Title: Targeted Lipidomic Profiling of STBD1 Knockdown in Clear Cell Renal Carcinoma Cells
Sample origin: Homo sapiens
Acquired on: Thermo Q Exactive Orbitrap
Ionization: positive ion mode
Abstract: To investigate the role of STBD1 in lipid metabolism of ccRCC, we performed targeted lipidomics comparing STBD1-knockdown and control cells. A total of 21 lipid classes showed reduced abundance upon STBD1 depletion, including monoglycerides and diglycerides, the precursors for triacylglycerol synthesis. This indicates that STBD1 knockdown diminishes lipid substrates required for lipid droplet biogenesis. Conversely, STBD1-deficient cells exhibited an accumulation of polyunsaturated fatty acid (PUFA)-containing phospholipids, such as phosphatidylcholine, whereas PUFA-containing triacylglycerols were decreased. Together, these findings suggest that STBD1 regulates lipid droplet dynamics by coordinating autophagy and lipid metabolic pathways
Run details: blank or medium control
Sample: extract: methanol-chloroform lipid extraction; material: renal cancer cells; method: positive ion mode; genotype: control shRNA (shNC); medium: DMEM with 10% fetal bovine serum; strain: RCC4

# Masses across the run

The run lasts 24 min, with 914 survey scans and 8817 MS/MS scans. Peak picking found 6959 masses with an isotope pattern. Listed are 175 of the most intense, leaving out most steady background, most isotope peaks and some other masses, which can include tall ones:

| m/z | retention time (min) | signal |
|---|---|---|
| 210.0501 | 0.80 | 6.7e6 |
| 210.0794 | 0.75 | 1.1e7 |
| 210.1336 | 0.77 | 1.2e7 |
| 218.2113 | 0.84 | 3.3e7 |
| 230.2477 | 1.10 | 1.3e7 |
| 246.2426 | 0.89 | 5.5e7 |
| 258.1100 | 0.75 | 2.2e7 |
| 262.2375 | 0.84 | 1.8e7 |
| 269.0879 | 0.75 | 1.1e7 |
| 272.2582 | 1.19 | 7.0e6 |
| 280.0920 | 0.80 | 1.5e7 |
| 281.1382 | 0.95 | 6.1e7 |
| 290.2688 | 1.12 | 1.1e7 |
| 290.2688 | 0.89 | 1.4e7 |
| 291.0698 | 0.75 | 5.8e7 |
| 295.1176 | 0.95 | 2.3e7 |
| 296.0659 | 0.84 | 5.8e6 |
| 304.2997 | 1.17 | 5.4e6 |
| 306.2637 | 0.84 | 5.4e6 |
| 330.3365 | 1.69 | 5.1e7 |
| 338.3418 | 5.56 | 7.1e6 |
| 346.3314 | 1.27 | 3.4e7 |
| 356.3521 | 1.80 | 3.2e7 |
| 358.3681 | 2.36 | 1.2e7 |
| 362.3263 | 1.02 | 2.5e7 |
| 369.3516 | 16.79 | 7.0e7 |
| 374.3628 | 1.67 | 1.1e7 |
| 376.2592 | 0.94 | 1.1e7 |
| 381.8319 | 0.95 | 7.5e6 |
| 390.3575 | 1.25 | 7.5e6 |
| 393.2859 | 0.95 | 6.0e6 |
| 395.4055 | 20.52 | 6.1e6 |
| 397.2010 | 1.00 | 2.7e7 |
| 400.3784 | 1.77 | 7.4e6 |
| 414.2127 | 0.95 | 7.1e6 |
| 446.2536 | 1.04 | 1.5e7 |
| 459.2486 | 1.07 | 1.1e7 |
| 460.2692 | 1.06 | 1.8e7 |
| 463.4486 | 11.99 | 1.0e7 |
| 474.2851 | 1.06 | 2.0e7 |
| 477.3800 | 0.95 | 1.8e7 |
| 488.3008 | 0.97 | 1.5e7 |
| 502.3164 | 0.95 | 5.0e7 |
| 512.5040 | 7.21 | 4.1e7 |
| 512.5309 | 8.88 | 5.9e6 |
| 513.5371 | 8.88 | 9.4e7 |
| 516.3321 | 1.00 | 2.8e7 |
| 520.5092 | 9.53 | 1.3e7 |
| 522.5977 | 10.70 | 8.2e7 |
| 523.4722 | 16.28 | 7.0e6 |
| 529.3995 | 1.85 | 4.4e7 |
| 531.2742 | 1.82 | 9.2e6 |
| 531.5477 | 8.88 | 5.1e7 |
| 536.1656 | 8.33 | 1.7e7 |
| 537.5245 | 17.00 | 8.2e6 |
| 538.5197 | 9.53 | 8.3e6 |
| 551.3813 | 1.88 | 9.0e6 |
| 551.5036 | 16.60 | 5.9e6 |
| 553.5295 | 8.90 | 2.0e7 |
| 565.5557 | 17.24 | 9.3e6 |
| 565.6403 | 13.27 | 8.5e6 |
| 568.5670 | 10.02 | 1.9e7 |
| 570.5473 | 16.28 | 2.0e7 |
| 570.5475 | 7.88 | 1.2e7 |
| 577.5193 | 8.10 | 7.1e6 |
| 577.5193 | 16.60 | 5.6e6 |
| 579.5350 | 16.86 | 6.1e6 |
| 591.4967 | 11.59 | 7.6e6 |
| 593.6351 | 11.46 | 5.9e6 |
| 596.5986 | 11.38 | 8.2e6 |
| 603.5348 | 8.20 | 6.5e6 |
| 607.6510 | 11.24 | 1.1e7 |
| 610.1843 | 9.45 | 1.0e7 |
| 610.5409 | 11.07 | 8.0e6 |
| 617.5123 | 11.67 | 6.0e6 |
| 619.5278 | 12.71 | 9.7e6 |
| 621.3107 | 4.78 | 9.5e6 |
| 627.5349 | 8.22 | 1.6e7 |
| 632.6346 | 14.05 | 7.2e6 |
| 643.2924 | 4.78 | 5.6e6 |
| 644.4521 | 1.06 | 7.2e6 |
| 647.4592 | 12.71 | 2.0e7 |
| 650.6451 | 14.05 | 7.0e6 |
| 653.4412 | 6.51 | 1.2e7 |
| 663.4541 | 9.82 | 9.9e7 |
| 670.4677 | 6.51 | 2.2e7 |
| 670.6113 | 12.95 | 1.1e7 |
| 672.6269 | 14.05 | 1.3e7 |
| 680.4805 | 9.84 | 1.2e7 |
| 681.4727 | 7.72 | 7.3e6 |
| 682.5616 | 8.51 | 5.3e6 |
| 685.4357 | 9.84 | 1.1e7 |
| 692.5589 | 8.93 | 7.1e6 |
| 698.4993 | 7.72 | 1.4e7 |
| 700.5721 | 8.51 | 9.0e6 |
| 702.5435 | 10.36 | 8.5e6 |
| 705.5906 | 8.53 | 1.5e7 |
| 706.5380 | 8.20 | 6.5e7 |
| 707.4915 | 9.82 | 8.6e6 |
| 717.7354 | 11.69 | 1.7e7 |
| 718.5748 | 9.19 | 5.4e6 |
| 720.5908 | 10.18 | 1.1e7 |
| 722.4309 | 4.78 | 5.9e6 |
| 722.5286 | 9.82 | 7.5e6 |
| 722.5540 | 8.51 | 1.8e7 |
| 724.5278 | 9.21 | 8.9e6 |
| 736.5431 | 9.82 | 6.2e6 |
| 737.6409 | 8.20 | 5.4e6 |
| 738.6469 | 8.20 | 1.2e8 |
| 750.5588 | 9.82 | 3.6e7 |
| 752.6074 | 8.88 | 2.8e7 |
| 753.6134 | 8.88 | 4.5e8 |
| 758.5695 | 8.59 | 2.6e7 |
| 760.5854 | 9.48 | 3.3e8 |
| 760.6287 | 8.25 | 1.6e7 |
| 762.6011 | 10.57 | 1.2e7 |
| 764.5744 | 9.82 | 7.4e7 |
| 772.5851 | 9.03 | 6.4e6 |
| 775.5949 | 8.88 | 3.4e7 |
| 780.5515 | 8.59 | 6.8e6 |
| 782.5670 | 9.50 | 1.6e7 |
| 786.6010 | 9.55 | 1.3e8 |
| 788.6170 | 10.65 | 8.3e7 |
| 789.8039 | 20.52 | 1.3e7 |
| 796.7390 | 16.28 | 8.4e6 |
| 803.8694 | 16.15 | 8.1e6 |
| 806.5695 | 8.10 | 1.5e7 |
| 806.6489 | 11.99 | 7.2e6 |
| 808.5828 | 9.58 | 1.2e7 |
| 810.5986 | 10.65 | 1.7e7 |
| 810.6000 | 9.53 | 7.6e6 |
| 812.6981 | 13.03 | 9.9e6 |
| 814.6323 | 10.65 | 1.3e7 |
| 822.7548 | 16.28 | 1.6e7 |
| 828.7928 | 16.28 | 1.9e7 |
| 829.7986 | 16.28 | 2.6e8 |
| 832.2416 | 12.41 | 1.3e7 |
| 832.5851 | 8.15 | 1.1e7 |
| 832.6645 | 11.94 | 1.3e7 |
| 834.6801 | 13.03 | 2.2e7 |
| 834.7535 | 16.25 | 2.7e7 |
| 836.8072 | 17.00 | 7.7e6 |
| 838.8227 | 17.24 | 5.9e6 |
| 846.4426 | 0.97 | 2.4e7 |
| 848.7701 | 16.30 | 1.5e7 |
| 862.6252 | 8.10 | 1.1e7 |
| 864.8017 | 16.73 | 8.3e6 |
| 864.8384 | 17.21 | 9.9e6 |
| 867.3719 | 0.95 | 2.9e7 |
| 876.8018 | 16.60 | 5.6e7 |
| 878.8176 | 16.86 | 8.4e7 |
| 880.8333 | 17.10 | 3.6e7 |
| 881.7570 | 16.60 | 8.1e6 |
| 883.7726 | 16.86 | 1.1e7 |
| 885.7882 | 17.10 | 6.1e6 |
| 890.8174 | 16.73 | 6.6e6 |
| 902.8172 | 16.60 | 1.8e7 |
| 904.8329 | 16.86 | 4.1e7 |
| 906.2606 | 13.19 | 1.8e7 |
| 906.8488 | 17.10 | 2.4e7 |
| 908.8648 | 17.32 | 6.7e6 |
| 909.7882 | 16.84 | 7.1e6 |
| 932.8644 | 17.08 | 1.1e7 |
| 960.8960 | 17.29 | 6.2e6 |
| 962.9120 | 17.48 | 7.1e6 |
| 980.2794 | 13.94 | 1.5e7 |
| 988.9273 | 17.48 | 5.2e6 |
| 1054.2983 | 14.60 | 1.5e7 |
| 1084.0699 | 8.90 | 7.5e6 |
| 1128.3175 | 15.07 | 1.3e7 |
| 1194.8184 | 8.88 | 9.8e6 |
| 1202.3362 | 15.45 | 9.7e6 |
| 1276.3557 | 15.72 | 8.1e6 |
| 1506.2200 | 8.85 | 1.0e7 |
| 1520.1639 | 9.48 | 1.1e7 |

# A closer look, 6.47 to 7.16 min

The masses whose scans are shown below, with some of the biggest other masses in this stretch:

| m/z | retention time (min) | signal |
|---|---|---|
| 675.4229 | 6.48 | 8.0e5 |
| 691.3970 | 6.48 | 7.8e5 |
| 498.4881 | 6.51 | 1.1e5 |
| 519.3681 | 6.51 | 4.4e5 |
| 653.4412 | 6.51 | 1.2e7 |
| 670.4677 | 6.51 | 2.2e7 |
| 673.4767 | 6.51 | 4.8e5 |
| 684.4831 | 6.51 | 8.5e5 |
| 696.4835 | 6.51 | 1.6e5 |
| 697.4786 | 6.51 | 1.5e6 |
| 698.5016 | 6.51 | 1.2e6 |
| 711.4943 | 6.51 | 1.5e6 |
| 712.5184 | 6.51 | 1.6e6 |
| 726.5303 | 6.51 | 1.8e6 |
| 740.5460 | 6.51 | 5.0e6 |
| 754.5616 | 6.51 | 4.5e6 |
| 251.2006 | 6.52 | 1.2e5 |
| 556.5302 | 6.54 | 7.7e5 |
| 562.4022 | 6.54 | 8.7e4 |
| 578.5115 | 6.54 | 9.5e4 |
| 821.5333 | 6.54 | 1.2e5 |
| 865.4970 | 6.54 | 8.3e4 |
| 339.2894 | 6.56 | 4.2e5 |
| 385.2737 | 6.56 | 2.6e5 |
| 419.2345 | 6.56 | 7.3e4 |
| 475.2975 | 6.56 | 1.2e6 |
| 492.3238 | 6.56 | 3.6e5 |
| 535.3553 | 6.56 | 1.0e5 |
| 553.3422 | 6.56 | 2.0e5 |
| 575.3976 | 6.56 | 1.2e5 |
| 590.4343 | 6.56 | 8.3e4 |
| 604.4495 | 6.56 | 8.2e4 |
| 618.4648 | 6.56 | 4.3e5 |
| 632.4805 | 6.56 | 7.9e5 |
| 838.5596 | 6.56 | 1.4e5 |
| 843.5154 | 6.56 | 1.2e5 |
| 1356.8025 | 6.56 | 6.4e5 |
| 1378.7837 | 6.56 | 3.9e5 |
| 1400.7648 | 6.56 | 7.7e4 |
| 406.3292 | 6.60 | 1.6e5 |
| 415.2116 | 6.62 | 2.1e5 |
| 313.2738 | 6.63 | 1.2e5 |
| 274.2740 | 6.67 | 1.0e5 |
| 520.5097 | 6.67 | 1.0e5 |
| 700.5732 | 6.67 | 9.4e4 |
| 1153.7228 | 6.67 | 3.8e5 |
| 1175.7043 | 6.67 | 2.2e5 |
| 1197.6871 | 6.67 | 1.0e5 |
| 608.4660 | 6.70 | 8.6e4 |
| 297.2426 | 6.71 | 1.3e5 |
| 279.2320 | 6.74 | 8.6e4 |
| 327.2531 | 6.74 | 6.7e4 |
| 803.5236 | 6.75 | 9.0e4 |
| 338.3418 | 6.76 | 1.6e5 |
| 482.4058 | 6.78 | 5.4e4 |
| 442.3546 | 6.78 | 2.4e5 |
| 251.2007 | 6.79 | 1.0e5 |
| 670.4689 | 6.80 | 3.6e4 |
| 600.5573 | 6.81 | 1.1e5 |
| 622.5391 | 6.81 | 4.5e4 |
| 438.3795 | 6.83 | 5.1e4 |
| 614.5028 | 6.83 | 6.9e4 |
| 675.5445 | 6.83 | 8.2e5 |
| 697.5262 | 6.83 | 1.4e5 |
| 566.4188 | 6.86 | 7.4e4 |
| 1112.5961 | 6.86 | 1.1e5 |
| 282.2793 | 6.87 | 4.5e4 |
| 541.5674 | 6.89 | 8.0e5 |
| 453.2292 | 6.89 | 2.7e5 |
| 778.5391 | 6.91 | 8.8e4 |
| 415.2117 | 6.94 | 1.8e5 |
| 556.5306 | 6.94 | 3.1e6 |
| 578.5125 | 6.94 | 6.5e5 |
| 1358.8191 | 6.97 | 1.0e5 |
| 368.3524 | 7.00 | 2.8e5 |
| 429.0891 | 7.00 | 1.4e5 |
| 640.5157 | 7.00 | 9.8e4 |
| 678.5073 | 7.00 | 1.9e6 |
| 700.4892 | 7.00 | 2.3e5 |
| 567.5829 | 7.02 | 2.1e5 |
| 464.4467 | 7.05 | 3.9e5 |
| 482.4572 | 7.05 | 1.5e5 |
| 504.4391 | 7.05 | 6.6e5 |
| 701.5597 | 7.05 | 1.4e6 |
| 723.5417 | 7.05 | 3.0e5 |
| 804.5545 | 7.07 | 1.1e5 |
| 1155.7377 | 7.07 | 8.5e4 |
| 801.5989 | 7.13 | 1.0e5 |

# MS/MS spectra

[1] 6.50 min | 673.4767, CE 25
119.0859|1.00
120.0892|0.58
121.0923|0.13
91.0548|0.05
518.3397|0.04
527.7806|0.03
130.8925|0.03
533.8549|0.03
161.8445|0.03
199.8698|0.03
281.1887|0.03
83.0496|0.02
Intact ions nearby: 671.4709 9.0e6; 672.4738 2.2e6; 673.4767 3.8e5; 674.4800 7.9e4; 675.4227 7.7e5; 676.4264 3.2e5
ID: Low-mass fragments fit 119.0859 C9H11+, 91.0548 C7H7+. Formula: undetermined. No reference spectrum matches.

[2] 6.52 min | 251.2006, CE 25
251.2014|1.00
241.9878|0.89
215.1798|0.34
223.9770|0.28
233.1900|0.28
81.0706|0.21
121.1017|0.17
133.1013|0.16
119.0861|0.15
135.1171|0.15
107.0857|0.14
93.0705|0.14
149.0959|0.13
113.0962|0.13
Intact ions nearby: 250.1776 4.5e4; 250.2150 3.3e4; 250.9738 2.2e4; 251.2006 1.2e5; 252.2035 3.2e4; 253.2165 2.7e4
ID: Ion formula C16H27O2+; adduct and structure open. (p = 0.91).
Peak assignments: m/z 81.0706 C6H9+ | m/z 93.0705 C7H9+ | m/z 107.0857 C8H11+ | m/z 113.0962 C7H13O+ | m/z 119.0861 C9H11+ | m/z 121.1017 C9H13+ | m/z 133.1013 C10H13+ | m/z 135.1171 C10H15+ | m/z 149.0959 C10H13O+ | m/z 215.1798 C16H23+ | m/z 251.2014 C16H27O2+ (precursor)

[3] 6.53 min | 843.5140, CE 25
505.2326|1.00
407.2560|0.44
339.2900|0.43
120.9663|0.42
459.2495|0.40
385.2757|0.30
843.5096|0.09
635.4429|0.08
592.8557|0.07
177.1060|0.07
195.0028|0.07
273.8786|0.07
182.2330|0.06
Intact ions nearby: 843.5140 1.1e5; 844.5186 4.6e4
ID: Ion formula probably C46H77NaO10P+. This ion alone may not settle the call. (p = 0.84).
Peak assignments: m/z 339.2900 C21H39O3+ | m/z 385.2757 C25H37O3+ | m/z 407.2560 C18H41NaO6P+ | m/z 459.2495 C21H41NaO7P+ | m/z 635.4429 C35H65NaO6P+ | m/z 843.5096 C46H77NaO10P+ (precursor)

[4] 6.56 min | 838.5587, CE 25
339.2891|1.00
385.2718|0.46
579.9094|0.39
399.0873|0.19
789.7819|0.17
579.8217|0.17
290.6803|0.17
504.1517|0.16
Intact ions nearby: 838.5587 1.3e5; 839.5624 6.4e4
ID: Appears at about the same time as scan 3, and together they fit one molecule, C46H77O10P, as [M+Na]+ there and [M+NH4]+ here. That would make the ion C46H81NO10P+.

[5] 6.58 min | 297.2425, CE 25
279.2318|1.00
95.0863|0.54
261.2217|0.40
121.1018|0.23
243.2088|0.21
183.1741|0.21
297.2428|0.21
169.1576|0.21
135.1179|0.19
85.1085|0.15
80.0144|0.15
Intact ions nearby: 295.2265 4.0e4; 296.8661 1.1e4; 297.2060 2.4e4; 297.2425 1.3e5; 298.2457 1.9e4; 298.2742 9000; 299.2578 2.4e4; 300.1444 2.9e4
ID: Ion formula C18H33O3+; adduct and structure open. This scan alone may not settle the call.

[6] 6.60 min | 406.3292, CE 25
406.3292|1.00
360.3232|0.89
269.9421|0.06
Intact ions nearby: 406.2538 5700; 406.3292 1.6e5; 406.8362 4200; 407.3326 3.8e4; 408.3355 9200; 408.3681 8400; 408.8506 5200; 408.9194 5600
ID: Ion formula probably C23H45NNaO3+. This scan alone may not settle the call.

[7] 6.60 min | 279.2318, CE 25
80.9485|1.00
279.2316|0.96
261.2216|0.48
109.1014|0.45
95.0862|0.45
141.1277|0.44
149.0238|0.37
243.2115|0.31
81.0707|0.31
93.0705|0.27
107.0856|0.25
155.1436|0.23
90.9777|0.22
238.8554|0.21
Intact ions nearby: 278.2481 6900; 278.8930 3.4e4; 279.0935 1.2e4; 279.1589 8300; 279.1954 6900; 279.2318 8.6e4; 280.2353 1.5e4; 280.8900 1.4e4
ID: Ion formula C18H31O2+; adduct and structure open. (p = 1.00).
Peak assignments: m/z 81.0707 C6H9+ | m/z 93.0705 C7H9+ | m/z 95.0862 C7H11+ | m/z 107.0856 C8H11+ | m/z 109.1014 C8H13+ | m/z 141.1277 C9H17O+ | m/z 155.1436 C10H19O+ | m/z 243.2115 C18H27+ | m/z 279.2316 C18H31O2+ (precursor)

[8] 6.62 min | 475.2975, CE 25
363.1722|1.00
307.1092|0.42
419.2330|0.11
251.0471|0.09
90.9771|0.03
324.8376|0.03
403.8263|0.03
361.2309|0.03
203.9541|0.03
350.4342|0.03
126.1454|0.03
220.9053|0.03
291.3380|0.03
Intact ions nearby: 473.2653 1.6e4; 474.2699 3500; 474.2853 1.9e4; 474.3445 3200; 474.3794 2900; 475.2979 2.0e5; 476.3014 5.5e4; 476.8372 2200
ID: Ion formula probably C28H44O4P+. This ion alone may not settle the call.

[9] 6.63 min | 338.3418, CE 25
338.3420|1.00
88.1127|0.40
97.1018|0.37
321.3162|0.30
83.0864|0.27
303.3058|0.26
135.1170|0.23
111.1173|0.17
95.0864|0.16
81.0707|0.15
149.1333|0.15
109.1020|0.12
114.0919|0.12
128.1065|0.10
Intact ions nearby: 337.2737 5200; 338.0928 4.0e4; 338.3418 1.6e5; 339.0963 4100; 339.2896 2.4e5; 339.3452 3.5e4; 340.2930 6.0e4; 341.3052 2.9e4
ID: Probably FA 22:1 amide, C22H43NO, as [M+H]+. (p = 0.83).
Peak assignments: m/z 81.0707 C6H9+ | m/z 83.0864 C6H11+ | m/z 88.1127 C5H14N+ | m/z 95.0864 C7H11+ | m/z 97.1018 C7H13+ | m/z 109.1020 C8H13+ | m/z 111.1173 C8H15+ | m/z 114.0919 C6H12NO+ | m/z 135.1170 C10H15+ | m/z 149.1333 C11H17+ | m/z 303.3058 C22H39+ | m/z 321.3162 C22H41O+ | m/z 338.3420 C22H44NO+ (precursor)

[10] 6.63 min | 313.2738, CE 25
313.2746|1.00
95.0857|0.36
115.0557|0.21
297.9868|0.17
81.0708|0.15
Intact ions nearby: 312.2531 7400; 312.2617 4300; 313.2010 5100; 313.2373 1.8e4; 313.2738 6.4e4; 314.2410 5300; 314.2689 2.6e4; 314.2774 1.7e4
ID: Ion formula probably C19H37O3+. (p = 0.88).
Peak assignments: m/z 81.0708 C6H9+ | m/z 95.0857 C7H11+ | m/z 313.2746 C19H37O3+ (precursor)
Candidates for C19H38O4 [M+H-H2O]+, with the chance of each: 0.12 2,4-dihydroxyheptadecyl acetate, CCCCCCCCCCCCCC(O)CC(O)COC(C)=O | 0.88 none of these

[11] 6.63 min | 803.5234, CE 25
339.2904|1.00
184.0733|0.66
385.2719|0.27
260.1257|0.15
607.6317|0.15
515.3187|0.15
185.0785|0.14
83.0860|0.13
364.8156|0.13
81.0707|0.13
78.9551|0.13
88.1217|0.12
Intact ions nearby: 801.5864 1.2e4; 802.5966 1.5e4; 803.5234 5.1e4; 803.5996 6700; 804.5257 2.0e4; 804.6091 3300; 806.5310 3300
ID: Low-mass fragments fit 83.0860 C6H11+, 81.0707 C6H9+. Formula: undetermined. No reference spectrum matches.

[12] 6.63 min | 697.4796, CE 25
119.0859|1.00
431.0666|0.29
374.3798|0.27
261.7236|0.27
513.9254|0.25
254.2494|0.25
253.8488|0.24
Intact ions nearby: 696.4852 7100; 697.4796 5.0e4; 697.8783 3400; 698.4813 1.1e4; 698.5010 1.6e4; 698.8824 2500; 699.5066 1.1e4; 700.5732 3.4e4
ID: Low-mass fragments fit 119.0859 C9H11+. Ranked ion formulas (unconfirmed): C41H65N2O7+ 0.13. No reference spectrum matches.

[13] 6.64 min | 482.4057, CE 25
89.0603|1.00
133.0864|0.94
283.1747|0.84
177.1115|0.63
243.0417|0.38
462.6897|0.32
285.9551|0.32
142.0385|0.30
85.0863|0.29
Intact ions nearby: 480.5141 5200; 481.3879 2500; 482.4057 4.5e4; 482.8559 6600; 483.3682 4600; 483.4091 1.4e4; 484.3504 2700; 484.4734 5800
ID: Ion formula C25H56NO7+; adduct and structure open. This scan alone may not settle the call.

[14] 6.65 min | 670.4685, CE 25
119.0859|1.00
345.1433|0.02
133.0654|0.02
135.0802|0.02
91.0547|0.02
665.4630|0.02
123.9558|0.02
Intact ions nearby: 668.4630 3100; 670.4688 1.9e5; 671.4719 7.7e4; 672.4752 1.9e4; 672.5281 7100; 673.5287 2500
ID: Ion formula probably C40H64NO7+. (p = 0.77).
Peak assignments: m/z 119.0859 C9H11+

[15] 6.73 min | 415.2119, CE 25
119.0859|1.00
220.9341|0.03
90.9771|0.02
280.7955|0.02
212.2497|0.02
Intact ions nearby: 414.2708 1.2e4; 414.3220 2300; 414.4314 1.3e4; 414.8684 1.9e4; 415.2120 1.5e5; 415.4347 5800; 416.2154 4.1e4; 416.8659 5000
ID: Ion formula probably C24H31O6+. (p = 0.68).
Peak assignments: m/z 119.0859 C9H11+

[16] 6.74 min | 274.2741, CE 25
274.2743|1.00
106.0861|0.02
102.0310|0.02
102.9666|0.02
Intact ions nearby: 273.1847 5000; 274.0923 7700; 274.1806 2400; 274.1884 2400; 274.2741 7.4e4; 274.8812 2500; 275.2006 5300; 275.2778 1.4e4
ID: Ion formula C16H36NO2+; adduct and structure open.

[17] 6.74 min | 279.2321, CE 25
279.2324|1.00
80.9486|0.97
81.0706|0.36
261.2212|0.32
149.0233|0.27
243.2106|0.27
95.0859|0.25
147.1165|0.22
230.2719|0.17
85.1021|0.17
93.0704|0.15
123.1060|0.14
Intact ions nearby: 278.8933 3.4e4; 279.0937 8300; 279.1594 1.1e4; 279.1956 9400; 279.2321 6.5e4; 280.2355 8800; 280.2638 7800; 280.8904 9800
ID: Ion formula C18H31O2+; adduct and structure open. This scan alone may not settle the call. The spectrum may be mixed.

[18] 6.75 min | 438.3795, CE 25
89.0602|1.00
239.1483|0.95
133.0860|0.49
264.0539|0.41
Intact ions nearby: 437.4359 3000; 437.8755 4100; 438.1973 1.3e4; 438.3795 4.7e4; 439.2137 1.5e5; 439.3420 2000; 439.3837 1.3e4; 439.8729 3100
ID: Ion C23H52NO6+, likely [M+NH4]+ of C23H48O6; structure open. (p = 0.75). Likely class: Organooxygen compounds. This scan alone may not settle the call.
Candidates for C23H48O6 [M+NH4]+, with the chance of each: 0.34 2-[2-[2-[2-(2-tridecoxyethoxy)ethoxy]ethoxy]ethoxy]ethanol, CCCCCCCCCCCCCOCCOCCOCCOCCOCCO | 0.66 none of these

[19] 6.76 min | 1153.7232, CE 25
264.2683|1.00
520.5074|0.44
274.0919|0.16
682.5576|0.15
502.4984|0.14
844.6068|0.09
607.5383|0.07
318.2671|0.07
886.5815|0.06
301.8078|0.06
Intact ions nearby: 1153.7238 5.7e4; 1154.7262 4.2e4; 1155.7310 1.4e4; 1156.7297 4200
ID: Ion formula C57H105N2O21+; adduct and structure open. This scan alone may not settle the call.

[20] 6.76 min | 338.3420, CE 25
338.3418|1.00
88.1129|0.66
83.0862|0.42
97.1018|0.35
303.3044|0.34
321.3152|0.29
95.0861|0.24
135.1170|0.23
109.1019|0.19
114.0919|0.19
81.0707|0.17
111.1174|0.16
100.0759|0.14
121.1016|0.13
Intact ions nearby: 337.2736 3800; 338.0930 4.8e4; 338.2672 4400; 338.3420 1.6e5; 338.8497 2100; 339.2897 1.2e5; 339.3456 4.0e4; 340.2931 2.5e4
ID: Ion C22H44NO+, likely [M+H]+ of C22H43NO; structure open. (p = 0.91). Likely class: Fatty Acyls.
Peak assignments: m/z 81.0707 C6H9+ | m/z 83.0862 C6H11+ | m/z 88.1129 C5H14N+ | m/z 95.0861 C7H11+ | m/z 97.1018 C7H13+ | m/z 100.0759 C5H10NO+ | m/z 109.1019 C8H13+ | m/z 111.1174 C8H15+ | m/z 114.0919 C6H12NO+ | m/z 121.1016 C9H13+ | m/z 135.1170 C10H15+ | m/z 338.3418 C22H44NO+ (precursor)

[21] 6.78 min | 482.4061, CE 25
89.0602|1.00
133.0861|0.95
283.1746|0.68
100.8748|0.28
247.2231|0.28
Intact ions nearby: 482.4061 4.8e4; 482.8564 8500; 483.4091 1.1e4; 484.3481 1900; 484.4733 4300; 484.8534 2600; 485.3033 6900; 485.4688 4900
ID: Ion C25H56NO7+, likely [M+NH4]+ of C25H52O7; structure open. (p = 0.87). Likely class: Organooxygen compounds. This scan alone may not settle the call.
Candidates for C25H52O7 [M+NH4]+, with the chance of each: 0.25 CCCCCCCCCCCCCOCCOCCOCCOCCOCCOCCO | 0.05 CCCCCCCCCCCC(C)OCCOCCOCCOCCOCCOCCO (in silico) | 0.70 none of these

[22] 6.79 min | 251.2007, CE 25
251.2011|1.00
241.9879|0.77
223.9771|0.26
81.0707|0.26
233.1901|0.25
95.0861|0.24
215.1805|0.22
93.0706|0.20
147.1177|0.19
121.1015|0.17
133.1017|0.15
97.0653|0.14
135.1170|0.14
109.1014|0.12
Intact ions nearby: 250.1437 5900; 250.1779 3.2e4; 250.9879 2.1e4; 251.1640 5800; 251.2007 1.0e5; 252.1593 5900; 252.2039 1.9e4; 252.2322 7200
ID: Ion formula C16H27O2+; adduct and structure open. (p = 0.91).
Peak assignments: m/z 81.0707 C6H9+ | m/z 93.0706 C7H9+ | m/z 95.0861 C7H11+ | m/z 97.0653 C6H9O+ | m/z 109.1014 C8H13+ | m/z 121.1015 C9H13+ | m/z 133.1017 C10H13+ | m/z 135.1170 C10H15+ | m/z 147.1177 C11H15+ | m/z 215.1805 C16H23+ | m/z 251.2011 C16H27O2+ (precursor)

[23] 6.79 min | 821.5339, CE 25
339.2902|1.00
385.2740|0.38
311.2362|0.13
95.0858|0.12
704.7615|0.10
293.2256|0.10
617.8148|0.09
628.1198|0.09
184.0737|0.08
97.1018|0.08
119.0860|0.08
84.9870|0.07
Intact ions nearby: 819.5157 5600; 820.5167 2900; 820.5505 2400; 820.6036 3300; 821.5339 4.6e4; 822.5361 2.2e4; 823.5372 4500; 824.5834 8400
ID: This mass peaks at the same time as that of scan 3, and together they fit one molecule, C46H77O10P, as [M+Na]+ there and [M+H]+ here. That would make the ion C46H78O10P+.
Peak assignments: m/z 95.0858 C7H11+ | m/z 97.1018 C7H13+ | m/z 119.0860 C9H11+ | m/z 293.2256 C15H34O3P+ | m/z 311.2362 C15H36O4P+ | m/z 339.2902 C21H39O3+ | m/z 385.2740 C18H42O6P+

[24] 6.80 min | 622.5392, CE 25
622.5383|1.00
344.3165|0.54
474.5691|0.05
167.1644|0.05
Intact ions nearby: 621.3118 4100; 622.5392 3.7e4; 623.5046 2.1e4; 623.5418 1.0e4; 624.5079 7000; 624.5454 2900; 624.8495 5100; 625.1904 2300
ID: Ion formula probably C36H73NNaO5+. This ion alone may not settle the call. (p = 0.72).
Peak assignments: m/z 344.3165 C20H42NO3+ | m/z 622.5383 C36H73NNaO5+ (precursor)

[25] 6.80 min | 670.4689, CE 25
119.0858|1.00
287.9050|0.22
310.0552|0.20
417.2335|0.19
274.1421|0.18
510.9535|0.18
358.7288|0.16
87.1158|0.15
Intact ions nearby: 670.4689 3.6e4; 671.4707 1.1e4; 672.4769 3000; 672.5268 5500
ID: Ion formula probably C40H64NO7+. This scan alone may not settle the call. (p = 0.80).
Peak assignments: m/z 119.0858 C9H11+

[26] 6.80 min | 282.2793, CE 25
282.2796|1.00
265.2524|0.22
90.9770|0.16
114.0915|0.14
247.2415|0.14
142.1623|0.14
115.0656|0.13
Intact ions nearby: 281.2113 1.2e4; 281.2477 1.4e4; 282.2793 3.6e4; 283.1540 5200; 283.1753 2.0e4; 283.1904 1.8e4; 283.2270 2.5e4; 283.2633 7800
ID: Ion formula probably C18H36NO+.

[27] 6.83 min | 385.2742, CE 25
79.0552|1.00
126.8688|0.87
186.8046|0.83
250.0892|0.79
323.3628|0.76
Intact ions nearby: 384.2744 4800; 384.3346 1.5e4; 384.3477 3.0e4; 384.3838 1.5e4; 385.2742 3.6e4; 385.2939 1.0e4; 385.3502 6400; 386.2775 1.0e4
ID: Ion formula probably C25H37O3+.

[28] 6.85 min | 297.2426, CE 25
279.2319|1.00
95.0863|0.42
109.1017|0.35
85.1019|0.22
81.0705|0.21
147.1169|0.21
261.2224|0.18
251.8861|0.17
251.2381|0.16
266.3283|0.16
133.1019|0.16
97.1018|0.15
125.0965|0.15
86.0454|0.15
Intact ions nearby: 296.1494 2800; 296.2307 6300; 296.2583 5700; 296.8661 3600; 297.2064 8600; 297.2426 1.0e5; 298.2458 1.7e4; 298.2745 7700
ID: Ion formula C18H33O3+; adduct and structure open. (p = 1.00).
Peak assignments: m/z 81.0705 C6H9+ | m/z 85.1019 C6H13+ | m/z 95.0863 C7H11+ | m/z 97.1018 C7H13+ | m/z 109.1017 C8H13+ | m/z 125.0965 C8H13O+ | m/z 133.1019 C10H13+ | m/z 147.1169 C11H15+ | m/z 251.2381 C17H31O+ | m/z 261.2224 C18H29O+

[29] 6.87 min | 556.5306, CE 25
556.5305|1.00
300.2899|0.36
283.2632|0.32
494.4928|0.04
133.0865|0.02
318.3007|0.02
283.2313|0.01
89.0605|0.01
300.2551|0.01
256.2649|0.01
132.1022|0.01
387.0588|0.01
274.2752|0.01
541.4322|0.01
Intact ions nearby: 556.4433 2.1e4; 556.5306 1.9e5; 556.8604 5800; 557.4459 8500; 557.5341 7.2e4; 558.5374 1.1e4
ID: Ion formula probably C34H70NO4+.

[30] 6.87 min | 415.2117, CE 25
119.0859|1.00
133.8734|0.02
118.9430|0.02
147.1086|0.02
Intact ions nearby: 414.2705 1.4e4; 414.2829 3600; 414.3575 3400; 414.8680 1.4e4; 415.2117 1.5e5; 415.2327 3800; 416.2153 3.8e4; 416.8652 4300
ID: Ion formula probably C24H31O6+. (p = 0.86).
Peak assignments: m/z 119.0859 C9H11+

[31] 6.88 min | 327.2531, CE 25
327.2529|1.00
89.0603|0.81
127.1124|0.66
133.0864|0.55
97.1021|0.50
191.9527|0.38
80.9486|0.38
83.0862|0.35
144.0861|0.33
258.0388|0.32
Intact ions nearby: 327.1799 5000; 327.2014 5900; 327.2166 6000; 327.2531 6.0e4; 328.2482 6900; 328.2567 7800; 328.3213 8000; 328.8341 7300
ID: Ion formula probably C19H35O4+. (p = 0.84).
Peak assignments: m/z 83.0862 C6H11+ | m/z 97.1021 C7H13+ | m/z 127.1124 C8H15O+ | m/z 327.2529 C19H35O4+ (precursor)

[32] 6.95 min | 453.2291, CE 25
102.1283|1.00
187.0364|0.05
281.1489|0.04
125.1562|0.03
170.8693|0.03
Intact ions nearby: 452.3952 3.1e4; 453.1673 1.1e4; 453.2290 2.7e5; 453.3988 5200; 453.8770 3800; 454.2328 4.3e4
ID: Low-mass fragments fit 102.1283 C6H16N+. Formula: undetermined. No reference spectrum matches.

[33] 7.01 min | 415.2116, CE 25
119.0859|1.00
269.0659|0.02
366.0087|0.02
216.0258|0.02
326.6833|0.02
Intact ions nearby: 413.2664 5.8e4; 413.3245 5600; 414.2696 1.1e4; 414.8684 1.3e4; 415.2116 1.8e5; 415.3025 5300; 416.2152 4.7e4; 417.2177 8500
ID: Ion formula probably C24H31O6+. (p = 0.77).
Peak assignments: m/z 119.0859 C9H11+

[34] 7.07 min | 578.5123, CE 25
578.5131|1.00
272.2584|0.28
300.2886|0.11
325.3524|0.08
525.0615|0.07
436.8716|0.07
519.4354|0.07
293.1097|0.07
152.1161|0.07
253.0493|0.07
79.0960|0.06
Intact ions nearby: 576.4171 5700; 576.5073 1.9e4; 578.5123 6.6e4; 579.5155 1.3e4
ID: Ion formula probably C34H69NNaO4+. This ion alone may not settle the call.

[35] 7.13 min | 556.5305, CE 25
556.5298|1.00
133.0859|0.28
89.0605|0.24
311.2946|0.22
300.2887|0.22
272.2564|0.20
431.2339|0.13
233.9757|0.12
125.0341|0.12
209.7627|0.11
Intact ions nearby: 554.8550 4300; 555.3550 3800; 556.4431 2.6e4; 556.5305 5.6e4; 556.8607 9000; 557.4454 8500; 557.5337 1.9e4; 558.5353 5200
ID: Ion formula probably C34H70NO4+.

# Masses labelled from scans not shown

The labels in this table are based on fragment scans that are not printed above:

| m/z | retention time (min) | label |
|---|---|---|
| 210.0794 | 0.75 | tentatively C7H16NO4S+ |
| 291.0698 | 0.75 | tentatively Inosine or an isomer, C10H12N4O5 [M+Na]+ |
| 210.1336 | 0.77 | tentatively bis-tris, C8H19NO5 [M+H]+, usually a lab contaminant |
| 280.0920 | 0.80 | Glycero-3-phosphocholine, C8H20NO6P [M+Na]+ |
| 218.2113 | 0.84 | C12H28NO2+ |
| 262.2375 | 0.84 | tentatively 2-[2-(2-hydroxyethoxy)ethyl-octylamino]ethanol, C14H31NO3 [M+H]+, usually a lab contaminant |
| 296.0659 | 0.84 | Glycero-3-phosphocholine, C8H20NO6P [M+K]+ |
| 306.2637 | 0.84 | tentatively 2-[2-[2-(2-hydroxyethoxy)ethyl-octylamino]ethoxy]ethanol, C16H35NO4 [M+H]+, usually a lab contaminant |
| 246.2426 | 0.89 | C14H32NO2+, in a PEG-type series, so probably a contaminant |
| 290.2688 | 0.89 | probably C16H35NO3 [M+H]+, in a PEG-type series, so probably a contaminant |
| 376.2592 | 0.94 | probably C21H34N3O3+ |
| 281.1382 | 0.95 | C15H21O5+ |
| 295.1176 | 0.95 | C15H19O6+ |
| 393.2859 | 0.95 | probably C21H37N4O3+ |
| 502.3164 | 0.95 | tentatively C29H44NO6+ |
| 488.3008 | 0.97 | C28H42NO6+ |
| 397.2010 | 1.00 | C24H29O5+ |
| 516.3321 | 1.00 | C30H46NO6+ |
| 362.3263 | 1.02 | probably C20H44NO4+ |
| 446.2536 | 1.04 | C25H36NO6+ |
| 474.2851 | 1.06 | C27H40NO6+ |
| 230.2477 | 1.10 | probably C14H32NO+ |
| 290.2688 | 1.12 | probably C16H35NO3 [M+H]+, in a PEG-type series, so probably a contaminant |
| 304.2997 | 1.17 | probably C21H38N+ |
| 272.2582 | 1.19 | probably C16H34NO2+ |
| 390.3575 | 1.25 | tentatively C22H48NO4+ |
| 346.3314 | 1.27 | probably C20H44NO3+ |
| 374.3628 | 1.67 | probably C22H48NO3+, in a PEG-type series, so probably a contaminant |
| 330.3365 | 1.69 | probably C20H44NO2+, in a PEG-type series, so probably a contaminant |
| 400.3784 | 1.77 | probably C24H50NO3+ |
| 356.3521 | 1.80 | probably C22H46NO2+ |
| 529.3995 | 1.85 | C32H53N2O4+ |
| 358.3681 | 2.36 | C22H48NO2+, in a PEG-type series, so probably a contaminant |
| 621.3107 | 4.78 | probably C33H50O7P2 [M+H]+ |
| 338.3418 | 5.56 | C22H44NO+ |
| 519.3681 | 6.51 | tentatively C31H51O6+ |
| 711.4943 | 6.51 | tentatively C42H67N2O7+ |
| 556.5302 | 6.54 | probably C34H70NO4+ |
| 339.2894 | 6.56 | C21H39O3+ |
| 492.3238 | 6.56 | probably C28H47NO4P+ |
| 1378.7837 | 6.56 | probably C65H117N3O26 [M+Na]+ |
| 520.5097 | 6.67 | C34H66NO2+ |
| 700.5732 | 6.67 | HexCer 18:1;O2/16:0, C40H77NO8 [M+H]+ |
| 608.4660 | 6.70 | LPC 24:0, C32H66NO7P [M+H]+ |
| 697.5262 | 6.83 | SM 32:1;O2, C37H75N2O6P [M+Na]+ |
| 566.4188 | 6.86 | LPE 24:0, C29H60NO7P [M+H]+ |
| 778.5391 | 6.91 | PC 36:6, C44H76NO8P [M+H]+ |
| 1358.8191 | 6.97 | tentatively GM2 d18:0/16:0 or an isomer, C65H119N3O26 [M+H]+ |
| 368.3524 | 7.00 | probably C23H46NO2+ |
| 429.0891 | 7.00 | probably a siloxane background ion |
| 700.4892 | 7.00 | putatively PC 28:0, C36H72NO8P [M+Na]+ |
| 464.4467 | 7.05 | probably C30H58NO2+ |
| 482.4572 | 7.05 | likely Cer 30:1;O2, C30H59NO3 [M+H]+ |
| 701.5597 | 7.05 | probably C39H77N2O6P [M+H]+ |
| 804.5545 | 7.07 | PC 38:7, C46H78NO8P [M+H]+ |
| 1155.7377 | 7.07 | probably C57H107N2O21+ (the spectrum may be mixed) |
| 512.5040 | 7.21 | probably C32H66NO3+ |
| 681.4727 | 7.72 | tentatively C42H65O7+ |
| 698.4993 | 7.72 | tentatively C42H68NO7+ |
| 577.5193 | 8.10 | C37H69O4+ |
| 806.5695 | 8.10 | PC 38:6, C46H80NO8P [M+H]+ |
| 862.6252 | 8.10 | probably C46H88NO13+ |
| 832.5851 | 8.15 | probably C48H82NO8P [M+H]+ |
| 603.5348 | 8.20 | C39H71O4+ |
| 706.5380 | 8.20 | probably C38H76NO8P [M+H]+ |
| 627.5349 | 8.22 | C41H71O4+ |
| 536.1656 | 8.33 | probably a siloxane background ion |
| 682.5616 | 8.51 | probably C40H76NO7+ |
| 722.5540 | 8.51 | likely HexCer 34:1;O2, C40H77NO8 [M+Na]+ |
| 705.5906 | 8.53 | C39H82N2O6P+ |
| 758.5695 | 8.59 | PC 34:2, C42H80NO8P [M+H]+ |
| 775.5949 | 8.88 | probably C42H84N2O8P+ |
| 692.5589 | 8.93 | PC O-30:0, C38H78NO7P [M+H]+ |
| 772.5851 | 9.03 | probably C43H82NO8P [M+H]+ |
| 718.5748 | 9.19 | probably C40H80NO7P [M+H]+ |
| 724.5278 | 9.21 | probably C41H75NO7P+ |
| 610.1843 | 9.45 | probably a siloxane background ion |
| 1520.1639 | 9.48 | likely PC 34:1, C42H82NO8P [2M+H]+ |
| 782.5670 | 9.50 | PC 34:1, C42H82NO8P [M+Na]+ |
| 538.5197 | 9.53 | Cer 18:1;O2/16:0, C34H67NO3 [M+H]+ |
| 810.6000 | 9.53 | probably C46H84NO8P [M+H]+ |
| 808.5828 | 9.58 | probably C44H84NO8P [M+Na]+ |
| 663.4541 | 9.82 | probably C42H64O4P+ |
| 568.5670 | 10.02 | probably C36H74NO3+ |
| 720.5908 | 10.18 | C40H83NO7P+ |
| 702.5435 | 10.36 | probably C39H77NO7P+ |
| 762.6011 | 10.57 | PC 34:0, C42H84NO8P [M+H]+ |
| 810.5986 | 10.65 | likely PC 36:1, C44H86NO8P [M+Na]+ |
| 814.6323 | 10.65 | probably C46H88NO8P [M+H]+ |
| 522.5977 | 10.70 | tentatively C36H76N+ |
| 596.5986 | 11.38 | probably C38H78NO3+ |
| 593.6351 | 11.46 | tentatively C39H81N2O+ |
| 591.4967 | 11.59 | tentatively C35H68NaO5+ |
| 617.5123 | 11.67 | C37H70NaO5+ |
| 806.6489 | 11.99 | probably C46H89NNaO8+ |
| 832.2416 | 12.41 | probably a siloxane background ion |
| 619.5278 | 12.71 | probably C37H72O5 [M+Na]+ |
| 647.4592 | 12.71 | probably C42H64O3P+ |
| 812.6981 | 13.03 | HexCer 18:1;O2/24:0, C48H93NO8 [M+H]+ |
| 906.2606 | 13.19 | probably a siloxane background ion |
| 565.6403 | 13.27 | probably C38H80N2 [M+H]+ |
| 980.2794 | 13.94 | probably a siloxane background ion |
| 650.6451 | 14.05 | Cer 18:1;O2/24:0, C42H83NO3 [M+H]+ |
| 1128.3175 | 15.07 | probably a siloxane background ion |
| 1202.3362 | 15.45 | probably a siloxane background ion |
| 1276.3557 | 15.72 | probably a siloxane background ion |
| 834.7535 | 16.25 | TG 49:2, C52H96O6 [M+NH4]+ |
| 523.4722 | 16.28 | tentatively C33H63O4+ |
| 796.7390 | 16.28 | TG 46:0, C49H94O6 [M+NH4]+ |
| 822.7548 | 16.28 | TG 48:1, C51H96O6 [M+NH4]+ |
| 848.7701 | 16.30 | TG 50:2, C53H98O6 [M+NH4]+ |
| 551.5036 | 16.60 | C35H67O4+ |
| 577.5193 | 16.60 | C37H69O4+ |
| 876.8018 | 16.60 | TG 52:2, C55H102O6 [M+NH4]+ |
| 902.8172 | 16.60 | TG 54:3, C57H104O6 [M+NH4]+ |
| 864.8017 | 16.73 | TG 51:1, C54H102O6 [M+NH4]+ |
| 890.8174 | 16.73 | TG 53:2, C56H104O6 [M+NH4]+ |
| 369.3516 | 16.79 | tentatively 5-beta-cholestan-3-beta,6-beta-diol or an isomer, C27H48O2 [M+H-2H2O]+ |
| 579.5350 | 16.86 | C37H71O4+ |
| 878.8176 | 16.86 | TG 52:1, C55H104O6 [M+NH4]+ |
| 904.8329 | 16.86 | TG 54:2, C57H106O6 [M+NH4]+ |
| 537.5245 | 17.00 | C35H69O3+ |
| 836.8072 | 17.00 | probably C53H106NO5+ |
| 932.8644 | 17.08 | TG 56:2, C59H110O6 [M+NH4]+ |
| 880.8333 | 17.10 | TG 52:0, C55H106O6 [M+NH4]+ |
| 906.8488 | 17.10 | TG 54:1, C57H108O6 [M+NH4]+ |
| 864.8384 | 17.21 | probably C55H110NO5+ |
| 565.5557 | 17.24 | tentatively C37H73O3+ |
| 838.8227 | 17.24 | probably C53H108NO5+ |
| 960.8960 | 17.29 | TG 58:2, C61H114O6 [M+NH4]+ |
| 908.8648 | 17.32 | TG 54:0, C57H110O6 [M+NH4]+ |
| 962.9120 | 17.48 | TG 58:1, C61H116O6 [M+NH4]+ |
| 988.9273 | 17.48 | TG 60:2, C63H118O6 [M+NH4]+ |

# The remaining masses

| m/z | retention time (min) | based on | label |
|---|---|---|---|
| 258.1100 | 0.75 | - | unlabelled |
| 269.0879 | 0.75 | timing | probably [M+H]+ of the molecule that gives 291.0698 (tentatively Inosine or an isomer) |
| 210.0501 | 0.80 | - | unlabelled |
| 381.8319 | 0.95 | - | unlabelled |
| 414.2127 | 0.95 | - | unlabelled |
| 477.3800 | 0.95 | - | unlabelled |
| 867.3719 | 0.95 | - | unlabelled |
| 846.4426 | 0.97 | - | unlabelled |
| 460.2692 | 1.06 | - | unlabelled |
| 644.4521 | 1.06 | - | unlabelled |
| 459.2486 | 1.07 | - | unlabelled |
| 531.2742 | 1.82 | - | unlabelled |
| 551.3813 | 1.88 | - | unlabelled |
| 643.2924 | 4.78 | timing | probably [M+Na]+ of the molecule that gives 621.3107 (C33H50O7P2) |
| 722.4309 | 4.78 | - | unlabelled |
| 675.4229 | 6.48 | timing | probably [M+Na]+ of the molecule that gives 670.4677 (tentatively C40H60O7) |
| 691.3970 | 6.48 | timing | probably [M+K]+ of the molecule that gives 670.4677 (tentatively C40H60O7) |
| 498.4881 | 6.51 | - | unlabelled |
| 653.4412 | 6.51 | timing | probably [M+H]+ of the molecule that gives 670.4677 (tentatively C40H60O7) |
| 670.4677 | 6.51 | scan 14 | tentatively C40H64NO7+, which with 653.4412, 675.4229 and 691.3970 fits [M+NH4]+ of C40H60O7 |
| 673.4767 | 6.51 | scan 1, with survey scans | probably an isotope peak of 670.4677 |
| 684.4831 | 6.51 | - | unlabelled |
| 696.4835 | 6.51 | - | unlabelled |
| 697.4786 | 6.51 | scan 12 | unlabelled |
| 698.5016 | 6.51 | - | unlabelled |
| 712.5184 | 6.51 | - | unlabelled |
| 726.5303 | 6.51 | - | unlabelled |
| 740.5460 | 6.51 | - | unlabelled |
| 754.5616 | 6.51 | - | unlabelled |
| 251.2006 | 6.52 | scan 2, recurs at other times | C16H27O2+ (perhaps background, or a peak's tail) |
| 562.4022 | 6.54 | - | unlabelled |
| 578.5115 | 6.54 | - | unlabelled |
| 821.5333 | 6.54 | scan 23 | probably C46H77O10P [M+H]+ |
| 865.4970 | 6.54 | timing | probably [M+2Na-H]+ of the molecule that gives 821.5333 (C46H77O10P) |
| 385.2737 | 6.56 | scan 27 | tentatively C25H37O3+ |
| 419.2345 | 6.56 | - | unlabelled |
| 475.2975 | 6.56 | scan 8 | tentatively C28H44O4P+ |
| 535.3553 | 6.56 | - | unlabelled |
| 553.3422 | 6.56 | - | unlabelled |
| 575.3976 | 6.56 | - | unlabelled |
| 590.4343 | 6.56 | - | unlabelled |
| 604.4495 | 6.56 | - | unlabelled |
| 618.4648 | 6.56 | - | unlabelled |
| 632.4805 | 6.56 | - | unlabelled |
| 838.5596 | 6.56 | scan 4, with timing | probably [M+NH4]+ of the molecule that gives 821.5333 (C46H77O10P) |
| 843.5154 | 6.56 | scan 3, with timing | probably [M+Na]+ of the molecule that gives 821.5333 (C46H77O10P) |
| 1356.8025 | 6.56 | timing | probably [M+H]+ of the molecule that gives 1378.7837 (C65H117N3O26) |
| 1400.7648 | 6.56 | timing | probably [M+2Na-H]+ of the molecule that gives 1378.7837 (C65H117N3O26) |
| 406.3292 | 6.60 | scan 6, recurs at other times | tentatively C23H45NNaO3+ (perhaps background, or a peak's tail) |
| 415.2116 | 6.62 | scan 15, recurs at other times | tentatively C24H31O6+ (perhaps background, or a peak's tail) |
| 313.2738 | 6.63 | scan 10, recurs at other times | tentatively C19H37O3+ (perhaps background, or a peak's tail) |
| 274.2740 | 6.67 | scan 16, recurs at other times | probably C16H36NO2+ (perhaps background, or a peak's tail) |
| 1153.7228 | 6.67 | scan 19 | probably C57H105N2O21+, which with 1175.7043 and 1197.6871 fits [M+H]+ of C57H104N2O21 |
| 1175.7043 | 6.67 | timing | probably [M+Na]+ of the molecule that gives 1153.7228 (C57H104N2O21) |
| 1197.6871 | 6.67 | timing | probably [M+2Na-H]+ of the molecule that gives 1153.7228 (C57H104N2O21) |
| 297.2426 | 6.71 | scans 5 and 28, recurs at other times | probably C18H33O3+ (perhaps background, or a peak's tail) |
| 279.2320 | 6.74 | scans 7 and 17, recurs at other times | C18H31O2+ (perhaps background, or a peak's tail) |
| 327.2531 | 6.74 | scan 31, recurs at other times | tentatively C19H35O4+ (perhaps background, or a peak's tail) |
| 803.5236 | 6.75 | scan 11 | unlabelled |
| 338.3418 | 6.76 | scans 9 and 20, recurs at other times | likely FA 22:1 amide, C22H43NO [M+H]+, usually a lab contaminant (perhaps background, or a peak's tail) |
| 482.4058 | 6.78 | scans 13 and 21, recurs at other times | probably C25H52O7 [M+NH4]+ (perhaps background, or a peak's tail) |
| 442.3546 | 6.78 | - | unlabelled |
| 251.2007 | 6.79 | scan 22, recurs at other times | C16H27O2+ (perhaps background, or a peak's tail) |
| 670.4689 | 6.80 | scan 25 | tentatively C40H64NO7+ |
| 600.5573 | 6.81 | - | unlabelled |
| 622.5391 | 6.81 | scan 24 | tentatively C36H73NNaO5+ |
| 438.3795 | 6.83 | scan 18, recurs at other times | probably C23H48O6 [M+NH4]+ (perhaps background, or a peak's tail) |
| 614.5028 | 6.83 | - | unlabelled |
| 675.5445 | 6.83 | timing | probably [M+H]+ of the molecule that gives 697.5262 (SM 32:1;O2) |
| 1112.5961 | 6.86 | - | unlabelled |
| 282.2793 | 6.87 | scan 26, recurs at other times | tentatively C18H36NO+ (perhaps background, or a peak's tail) |
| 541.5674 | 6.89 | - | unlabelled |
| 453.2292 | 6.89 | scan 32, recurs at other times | unlabelled (perhaps background, or a peak's tail) |
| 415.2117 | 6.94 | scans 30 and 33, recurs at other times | tentatively C24H31O6+ (perhaps background, or a peak's tail) |
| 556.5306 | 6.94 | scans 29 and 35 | tentatively C34H70NO4+ |
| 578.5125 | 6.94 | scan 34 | tentatively C34H69NNaO4+ |
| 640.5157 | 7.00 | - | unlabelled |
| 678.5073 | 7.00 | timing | probably [M+H]+ of the molecule that gives 700.4892 (putatively PC 28:0) |
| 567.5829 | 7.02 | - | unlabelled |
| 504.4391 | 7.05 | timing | probably [M+Na]+ of the molecule that gives 482.4572 (likely Cer 30:1;O2) |
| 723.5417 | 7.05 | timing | probably [M+Na]+ of the molecule that gives 701.5597 (C39H77N2O6P) |
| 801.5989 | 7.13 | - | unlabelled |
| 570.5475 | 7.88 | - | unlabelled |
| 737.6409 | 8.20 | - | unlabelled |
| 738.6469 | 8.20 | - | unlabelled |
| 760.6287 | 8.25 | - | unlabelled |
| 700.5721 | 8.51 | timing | probably [M+H]+ of the molecule that gives 722.5540 (likely HexCer 34:1;O2) |
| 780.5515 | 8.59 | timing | probably [M+Na]+ of the molecule that gives 758.5695 (PC 34:2) |
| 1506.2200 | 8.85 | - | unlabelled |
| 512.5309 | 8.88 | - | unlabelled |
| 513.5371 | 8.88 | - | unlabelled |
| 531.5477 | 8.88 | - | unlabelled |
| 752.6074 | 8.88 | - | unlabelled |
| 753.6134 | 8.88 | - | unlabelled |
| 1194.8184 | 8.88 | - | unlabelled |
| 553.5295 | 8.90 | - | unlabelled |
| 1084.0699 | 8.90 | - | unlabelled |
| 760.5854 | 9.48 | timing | probably [M+H]+ of the molecule that gives 782.5670 (PC 34:1) |
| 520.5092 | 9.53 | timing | probably [M+H-H2O]+ of the molecule that gives 538.5197 (Cer 18:1;O2/16:0) |
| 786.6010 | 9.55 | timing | probably [M+H]+ of the molecule that gives 808.5828 (C44H84NO8P) |
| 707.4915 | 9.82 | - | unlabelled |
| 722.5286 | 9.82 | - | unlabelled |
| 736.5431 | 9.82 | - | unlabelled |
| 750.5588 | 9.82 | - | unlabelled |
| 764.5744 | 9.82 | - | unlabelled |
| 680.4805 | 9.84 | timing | probably [M+NH4]+ of the molecule that gives 663.4541 (C42H63O4P) |
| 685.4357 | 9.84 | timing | probably [M+Na]+ of the molecule that gives 663.4541 (C42H63O4P) |
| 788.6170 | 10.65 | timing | probably [M+H]+ of the molecule that gives 810.5986 (likely PC 36:1) |
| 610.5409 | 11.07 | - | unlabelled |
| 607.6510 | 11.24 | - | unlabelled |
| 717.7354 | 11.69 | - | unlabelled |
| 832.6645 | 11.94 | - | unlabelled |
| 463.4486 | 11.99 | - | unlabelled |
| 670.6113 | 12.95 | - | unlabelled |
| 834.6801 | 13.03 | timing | probably [M+Na]+ of the molecule that gives 812.6981 (HexCer 18:1;O2/24:0) |
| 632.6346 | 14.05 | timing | probably [M+H-H2O]+ of the molecule that gives 650.6451 (Cer 18:1;O2/24:0) |
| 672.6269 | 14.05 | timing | probably [M+Na]+ of the molecule that gives 650.6451 (Cer 18:1;O2/24:0) |
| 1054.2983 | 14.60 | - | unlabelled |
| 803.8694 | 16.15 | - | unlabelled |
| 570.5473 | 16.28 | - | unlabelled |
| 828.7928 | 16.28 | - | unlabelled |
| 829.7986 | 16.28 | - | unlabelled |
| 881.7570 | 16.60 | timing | probably [M+Na]+ of the molecule that gives 876.8018 (TG 52:2) |
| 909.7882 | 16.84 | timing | probably [M+Na]+ of the molecule that gives 904.8329 (TG 54:2) |
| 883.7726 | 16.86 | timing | probably [M+Na]+ of the molecule that gives 878.8176 (TG 52:1) |
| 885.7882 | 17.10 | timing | probably [M+Na]+ of the molecule that gives 880.8333 (TG 52:0) |
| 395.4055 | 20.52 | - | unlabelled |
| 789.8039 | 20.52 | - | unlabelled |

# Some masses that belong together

- At 0.75 min, 2 masses probably come from one molecule, tentatively Inosine or an isomer (C10H12N4O5): 291.0698 [M+Na]+ and 269.0879 [M+H]+.
- At 4.78 min, 2 masses probably come from one molecule, C33H50O7P2: 621.3107 [M+H]+ and 643.2924 [M+Na]+.
- At 6.51 min, 4 masses probably come from one molecule, C40H60O7: 670.4677 [M+NH4]+, 653.4412 [M+H]+, 675.4229 [M+Na]+ and 691.3970 [M+K]+.
- At 6.54 min, 4 masses probably come from one molecule, C46H77O10P: 821.5333 [M+H]+, 843.5154 [M+Na]+, 838.5596 [M+NH4]+ and 865.4970 [M+2Na-H]+.
- At 6.56 min, 3 masses probably come from one molecule, C65H117N3O26: 1378.7837 [M+Na]+, 1356.8025 [M+H]+ and 1400.7648 [M+2Na-H]+.
- At 6.67 min, 3 masses probably come from one molecule, C57H104N2O21: 1153.7228 [M+H]+, 1175.7043 [M+Na]+ and 1197.6871 [M+2Na-H]+.
- At 6.83 min, 2 masses probably come from one molecule, SM 32:1;O2 (C37H75N2O6P): 697.5262 [M+Na]+ and 675.5445 [M+H]+.
- At 7.00 min, 2 masses probably come from one molecule, putatively PC 28:0 (C36H72NO8P): 700.4892 [M+Na]+ and 678.5073 [M+H]+.
- At 7.05 min, 2 masses probably come from one molecule, likely Cer 30:1;O2 (C30H59NO3): 482.4572 [M+H]+ and 504.4391 [M+Na]+.
- At 7.05 min, 2 masses probably come from one molecule, C39H77N2O6P: 701.5597 [M+H]+ and 723.5417 [M+Na]+.
- At 8.51 min, 2 masses probably come from one molecule, likely HexCer 34:1;O2 (C40H77NO8): 722.5540 [M+Na]+ and 700.5721 [M+H]+.
- At 8.59 min, 2 masses probably come from one molecule, PC 34:2 (C42H80NO8P): 758.5695 [M+H]+ and 780.5515 [M+Na]+.
- At 9.50 min, 2 masses probably come from one molecule, PC 34:1 (C42H82NO8P): 782.5670 [M+Na]+ and 760.5854 [M+H]+.
- At 9.53 min, 2 masses probably come from one molecule, Cer 18:1;O2/16:0 (C34H67NO3): 538.5197 [M+H]+ and 520.5092 [M+H-H2O]+.
- At 9.58 min, 2 masses probably come from one molecule, C44H84NO8P: 808.5828 [M+Na]+ and 786.6010 [M+H]+.
- At 9.82 min, 3 masses probably come from one molecule, C42H63O4P: 663.4541 [M+H]+, 685.4357 [M+Na]+ and 680.4805 [M+NH4]+.
- At 10.65 min, 2 masses probably come from one molecule, likely PC 36:1 (C44H86NO8P): 810.5986 [M+Na]+ and 788.6170 [M+H]+.
- At 13.03 min, 2 masses probably come from one molecule, HexCer 18:1;O2/24:0 (C48H93NO8): 812.6981 [M+H]+ and 834.6801 [M+Na]+.
- At 14.05 min, 3 masses probably come from one molecule, Cer 18:1;O2/24:0 (C42H83NO3): 650.6451 [M+H]+, 672.6269 [M+Na]+ and 632.6346 [M+H-H2O]+.
- At 16.60 min, 2 masses probably come from one molecule, TG 52:2 (C55H102O6): 876.8018 [M+NH4]+ and 881.7570 [M+Na]+.
- At 16.86 min, 2 masses probably come from one molecule, TG 52:1 (C55H104O6): 878.8176 [M+NH4]+ and 883.7726 [M+Na]+.
- At 16.86 min, 2 masses probably come from one molecule, TG 54:2 (C57H106O6): 904.8329 [M+NH4]+ and 909.7882 [M+Na]+.
- At 17.10 min, 2 masses probably come from one molecule, TG 52:0 (C55H106O6): 880.8333 [M+NH4]+ and 885.7882 [M+Na]+.